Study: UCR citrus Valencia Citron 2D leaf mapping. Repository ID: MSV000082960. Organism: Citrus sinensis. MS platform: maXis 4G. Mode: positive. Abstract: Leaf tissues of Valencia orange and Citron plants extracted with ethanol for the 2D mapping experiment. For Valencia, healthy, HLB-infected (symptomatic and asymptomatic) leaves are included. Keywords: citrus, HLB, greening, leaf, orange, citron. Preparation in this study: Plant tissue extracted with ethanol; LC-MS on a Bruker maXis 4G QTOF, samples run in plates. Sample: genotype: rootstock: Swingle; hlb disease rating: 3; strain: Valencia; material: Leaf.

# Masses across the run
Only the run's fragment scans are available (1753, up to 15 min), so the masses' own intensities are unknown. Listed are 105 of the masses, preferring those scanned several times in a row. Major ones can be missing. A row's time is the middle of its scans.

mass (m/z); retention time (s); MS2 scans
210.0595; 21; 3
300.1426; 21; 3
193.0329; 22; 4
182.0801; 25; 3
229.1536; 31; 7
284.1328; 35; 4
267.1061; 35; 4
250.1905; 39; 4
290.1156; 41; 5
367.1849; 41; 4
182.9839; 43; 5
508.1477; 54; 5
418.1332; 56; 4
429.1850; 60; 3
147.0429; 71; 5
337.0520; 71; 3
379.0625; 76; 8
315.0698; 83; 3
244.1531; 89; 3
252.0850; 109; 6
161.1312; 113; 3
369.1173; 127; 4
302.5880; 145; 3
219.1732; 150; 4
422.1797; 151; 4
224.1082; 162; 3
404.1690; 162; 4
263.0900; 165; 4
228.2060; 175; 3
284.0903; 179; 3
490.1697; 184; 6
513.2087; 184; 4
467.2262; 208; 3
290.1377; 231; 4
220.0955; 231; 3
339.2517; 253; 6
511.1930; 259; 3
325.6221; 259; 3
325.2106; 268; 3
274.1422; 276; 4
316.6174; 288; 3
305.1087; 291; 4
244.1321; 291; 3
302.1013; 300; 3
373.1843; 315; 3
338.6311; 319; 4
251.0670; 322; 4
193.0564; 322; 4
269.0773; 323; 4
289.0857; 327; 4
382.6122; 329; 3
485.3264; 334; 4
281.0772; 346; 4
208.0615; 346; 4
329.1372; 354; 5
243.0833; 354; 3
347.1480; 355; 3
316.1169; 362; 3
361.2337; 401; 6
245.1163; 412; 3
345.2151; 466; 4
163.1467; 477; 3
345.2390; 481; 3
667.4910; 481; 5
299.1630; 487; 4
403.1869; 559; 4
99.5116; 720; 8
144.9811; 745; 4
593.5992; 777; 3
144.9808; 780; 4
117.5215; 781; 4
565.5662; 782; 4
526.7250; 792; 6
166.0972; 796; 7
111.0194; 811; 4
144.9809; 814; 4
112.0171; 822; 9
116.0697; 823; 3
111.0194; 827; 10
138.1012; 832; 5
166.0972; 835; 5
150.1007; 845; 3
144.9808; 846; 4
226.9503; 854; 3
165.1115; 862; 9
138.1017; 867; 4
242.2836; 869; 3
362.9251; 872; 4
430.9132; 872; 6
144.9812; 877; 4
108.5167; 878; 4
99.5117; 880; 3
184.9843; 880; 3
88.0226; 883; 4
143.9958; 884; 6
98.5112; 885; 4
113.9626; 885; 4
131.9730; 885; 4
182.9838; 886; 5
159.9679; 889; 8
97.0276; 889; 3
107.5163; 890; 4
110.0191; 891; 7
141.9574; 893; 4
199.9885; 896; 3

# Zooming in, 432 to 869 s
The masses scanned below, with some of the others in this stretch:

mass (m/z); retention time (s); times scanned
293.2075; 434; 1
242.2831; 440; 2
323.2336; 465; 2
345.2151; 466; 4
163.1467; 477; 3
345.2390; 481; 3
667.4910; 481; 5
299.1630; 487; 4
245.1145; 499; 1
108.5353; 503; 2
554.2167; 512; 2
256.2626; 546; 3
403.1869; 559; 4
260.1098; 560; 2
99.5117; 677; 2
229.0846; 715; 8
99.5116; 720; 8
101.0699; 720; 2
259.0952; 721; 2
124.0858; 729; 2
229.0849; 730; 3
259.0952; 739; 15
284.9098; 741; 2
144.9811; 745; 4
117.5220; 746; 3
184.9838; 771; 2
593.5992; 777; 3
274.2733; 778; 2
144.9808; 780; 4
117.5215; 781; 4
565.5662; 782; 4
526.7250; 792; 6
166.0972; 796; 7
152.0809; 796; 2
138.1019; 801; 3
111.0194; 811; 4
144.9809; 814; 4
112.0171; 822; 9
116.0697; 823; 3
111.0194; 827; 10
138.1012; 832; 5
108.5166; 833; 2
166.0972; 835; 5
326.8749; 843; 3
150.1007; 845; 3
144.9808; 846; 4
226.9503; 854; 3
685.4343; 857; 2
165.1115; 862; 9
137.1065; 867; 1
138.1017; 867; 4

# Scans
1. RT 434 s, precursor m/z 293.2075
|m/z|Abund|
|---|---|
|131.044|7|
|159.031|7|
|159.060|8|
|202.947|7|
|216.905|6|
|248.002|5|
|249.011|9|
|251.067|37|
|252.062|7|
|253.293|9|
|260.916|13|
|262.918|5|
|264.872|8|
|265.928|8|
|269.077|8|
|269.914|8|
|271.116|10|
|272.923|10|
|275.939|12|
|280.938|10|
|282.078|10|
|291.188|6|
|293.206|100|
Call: Ion formula C16H30NaO3+; adduct and structure open. This ion alone may not settle the call.

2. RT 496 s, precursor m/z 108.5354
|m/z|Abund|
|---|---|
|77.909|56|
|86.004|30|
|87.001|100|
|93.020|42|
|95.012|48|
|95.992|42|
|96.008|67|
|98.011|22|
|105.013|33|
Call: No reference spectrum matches. Formula: undetermined.

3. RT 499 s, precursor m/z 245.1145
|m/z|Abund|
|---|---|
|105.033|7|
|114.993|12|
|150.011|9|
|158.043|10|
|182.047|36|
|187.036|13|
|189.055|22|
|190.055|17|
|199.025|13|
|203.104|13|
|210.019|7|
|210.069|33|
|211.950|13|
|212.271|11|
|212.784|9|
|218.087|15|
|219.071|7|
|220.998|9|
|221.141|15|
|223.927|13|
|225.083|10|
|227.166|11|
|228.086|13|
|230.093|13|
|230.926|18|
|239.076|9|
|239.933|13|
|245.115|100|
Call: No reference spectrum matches. Formula: undetermined. Losses from the precursor: NH3 to 228.086, C2H2O to 203.104.

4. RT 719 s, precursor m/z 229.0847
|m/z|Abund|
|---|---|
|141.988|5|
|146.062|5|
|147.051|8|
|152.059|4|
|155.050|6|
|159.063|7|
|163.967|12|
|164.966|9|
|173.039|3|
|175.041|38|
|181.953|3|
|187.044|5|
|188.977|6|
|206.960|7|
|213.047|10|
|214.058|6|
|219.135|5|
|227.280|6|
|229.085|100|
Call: Ion formula C14H13O3+; adduct and structure open. This scan alone may not settle the call.

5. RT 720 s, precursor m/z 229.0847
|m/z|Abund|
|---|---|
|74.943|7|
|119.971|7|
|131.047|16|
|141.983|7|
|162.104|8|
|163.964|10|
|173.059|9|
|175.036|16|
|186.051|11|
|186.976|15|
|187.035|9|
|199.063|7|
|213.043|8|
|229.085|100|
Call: Ion formula C14H13O3+; adduct and structure open. This scan alone may not settle the call.

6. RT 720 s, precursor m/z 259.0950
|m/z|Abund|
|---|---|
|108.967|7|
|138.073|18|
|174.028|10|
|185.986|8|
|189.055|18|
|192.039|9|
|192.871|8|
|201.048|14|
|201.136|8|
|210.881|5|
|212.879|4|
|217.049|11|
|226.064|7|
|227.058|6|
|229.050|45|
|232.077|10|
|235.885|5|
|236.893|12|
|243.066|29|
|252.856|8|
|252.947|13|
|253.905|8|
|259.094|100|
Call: Ion formula C15H15O4+; adduct and structure open. This scan alone may not settle the call.

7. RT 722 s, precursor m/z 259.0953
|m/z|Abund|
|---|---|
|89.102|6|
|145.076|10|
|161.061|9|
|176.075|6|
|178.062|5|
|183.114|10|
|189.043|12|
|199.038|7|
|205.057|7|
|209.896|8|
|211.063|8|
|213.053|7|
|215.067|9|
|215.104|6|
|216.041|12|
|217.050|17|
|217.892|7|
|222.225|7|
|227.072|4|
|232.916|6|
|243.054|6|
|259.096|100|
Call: Ion formula C15H15O4+; adduct and structure open. This scan alone may not settle the call.

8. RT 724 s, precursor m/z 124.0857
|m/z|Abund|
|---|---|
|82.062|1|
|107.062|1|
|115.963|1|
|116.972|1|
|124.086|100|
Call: Best ion formula, uncertain: C6H10N3+. This scan alone may not settle the call.

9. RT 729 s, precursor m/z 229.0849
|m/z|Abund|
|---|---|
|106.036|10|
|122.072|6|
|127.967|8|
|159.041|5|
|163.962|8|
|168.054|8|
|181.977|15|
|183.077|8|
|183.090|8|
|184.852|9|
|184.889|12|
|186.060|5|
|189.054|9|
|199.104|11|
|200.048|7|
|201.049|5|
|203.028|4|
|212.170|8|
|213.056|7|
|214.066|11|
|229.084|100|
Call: Ion formula C14H13O3+; adduct and structure open. This scan alone may not settle the call.

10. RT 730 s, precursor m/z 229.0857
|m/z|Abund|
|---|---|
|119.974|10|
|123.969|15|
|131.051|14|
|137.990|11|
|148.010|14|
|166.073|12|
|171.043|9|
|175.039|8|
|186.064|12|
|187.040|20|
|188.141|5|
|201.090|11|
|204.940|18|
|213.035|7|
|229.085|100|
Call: Best ion formula, uncertain: C14H13O3+.

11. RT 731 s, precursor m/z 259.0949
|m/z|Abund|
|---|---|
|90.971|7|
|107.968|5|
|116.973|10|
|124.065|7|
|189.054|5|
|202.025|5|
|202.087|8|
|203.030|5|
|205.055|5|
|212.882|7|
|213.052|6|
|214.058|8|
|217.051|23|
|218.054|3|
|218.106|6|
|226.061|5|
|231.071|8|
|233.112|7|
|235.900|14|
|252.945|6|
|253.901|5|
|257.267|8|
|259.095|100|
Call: Ion formula C15H15O4+; adduct and structure open. This scan alone may not settle the call.

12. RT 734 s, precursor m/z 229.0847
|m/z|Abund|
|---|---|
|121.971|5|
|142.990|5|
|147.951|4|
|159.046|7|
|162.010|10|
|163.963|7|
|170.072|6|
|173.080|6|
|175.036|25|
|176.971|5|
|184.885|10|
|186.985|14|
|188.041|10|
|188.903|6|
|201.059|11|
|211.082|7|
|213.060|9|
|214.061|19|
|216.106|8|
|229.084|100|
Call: Ion formula C14H13O3+; adduct and structure open. This scan alone may not settle the call.

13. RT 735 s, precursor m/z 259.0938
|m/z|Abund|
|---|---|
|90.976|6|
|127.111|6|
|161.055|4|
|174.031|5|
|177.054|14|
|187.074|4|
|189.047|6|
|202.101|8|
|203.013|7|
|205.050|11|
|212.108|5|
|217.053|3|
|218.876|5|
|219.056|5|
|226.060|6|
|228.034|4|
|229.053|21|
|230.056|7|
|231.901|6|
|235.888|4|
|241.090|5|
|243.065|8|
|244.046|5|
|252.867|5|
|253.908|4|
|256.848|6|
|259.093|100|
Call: Ion formula C15H15O4+; adduct and structure open. This scan alone may not settle the call.

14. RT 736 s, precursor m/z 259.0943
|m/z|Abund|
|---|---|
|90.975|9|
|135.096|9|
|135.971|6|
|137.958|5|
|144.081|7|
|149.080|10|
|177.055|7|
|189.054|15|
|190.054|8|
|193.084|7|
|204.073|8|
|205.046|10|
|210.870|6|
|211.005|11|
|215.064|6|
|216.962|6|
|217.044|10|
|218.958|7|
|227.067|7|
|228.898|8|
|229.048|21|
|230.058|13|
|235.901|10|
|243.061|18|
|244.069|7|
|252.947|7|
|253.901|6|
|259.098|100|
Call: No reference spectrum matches. Formula: undetermined. Losses from the precursor: CH4O to 227.067, C3H6 to 217.044.

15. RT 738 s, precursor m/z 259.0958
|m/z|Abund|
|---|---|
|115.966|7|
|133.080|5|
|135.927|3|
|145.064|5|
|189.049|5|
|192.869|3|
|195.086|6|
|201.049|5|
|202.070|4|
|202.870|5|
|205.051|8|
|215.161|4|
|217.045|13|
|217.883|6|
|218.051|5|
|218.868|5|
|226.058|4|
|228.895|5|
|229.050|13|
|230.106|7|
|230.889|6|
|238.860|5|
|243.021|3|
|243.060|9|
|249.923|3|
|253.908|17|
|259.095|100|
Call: Ion formula C15H15O4+; adduct and structure open. This scan alone may not settle the call.

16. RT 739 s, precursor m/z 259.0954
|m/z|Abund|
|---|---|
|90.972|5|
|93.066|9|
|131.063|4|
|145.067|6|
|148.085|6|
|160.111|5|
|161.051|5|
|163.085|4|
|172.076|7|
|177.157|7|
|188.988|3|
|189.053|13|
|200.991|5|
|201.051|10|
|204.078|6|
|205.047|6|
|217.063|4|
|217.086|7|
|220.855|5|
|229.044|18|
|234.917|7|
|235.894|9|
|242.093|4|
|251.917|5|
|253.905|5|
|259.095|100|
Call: Ion formula C15H15O4+; adduct and structure open. This scan alone may not settle the call.

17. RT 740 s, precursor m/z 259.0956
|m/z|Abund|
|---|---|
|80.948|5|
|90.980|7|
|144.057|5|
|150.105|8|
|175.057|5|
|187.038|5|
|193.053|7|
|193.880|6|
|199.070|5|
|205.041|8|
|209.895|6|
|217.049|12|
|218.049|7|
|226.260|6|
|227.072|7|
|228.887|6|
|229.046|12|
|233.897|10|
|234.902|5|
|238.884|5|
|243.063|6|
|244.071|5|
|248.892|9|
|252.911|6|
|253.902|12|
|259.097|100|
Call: Fragment formulas: 229.046 C13H9O4+, 217.049 C12H9O4+. Best ion formula, uncertain: C15H15O4+.

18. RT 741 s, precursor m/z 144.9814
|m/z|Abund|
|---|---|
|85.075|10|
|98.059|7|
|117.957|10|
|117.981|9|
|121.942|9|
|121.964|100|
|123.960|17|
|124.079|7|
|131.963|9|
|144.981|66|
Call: Likely inorganic or metal-containing ion.

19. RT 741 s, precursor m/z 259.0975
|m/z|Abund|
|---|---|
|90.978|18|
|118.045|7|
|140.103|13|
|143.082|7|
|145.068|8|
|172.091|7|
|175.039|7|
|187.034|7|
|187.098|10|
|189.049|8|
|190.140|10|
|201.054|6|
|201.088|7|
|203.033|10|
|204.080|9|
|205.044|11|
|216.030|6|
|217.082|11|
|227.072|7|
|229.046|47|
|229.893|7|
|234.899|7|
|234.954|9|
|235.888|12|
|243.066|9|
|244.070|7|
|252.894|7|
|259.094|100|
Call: Fragments: 229.046 C13H9O4+, 203.033 C11H7O4+, 201.088 C13H13O2+, 175.039 C10H7O3+. Best ion formula, uncertain: C15H15O4+.

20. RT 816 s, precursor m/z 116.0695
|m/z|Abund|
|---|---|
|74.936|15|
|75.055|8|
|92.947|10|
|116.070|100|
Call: Best ion formula, uncertain: C5H10NO2+. This scan alone may not settle the call.

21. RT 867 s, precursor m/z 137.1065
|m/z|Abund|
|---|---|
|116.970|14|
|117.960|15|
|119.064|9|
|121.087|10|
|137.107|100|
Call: Best ion formula, uncertain: C8H13N2+. Possibly formed in the source.

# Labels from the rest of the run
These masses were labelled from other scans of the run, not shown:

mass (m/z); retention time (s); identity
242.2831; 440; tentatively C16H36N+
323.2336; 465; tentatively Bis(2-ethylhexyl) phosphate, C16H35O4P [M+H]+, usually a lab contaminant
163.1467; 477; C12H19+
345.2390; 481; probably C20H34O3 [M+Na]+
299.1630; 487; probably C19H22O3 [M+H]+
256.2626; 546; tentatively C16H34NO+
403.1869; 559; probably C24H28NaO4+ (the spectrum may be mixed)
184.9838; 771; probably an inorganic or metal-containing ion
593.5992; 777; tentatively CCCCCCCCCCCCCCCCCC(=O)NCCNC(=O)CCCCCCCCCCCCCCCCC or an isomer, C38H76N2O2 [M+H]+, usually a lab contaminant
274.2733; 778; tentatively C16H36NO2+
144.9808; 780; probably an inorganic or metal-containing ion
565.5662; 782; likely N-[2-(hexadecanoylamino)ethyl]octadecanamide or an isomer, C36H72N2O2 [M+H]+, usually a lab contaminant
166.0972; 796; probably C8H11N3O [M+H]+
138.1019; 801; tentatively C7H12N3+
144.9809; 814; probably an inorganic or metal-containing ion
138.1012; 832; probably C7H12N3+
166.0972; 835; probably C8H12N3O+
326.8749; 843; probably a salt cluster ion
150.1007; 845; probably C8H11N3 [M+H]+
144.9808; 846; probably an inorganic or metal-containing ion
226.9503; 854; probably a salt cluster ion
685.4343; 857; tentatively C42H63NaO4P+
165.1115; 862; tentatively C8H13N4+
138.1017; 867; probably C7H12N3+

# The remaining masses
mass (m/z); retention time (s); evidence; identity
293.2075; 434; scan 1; probably C16H30NaO3+
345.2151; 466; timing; probably [M+Na]+ of the molecule that gives 323.2336 (tentatively Bis(2-ethylhexyl) phosphate), usually a lab contaminant
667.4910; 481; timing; probably [2M+Na]+ of the molecule that gives 345.2390 (C20H34O3)
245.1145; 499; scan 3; unlabelled
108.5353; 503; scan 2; unlabelled
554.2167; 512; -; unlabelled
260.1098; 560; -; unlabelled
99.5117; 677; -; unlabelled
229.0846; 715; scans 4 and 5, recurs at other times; probably C14H13O3+ (perhaps background, or a peak's tail)
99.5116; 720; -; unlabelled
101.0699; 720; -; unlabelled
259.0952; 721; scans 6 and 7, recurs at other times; probably C15H15O4+ (perhaps background, or a peak's tail)
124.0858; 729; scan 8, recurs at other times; tentatively C6H10N3+ (perhaps background, or a peak's tail)
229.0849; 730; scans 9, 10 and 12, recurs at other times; probably C14H13O3+ (perhaps background, or a peak's tail)
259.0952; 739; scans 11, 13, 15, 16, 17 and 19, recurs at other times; probably C15H15O4+ (perhaps background, or a peak's tail)
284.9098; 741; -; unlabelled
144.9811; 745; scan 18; probably an inorganic or metal-containing ion
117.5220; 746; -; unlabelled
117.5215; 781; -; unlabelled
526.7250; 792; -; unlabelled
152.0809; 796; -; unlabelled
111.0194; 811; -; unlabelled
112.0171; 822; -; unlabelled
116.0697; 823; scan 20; tentatively C5H10NO2+
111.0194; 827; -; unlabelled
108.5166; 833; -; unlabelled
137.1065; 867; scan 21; tentatively C8H13N2+

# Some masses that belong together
- At 465 s, 2 masses probably come from one molecule, tentatively Bis(2-ethylhexyl) phosphate (C16H35O4P), usually a lab contaminant: 323.2336 [M+H]+ and 345.2151 [M+Na]+.
- At 481 s, 2 masses probably come from one molecule, C20H34O3: 345.2390 [M+Na]+ and 667.4910 [2M+Na]+.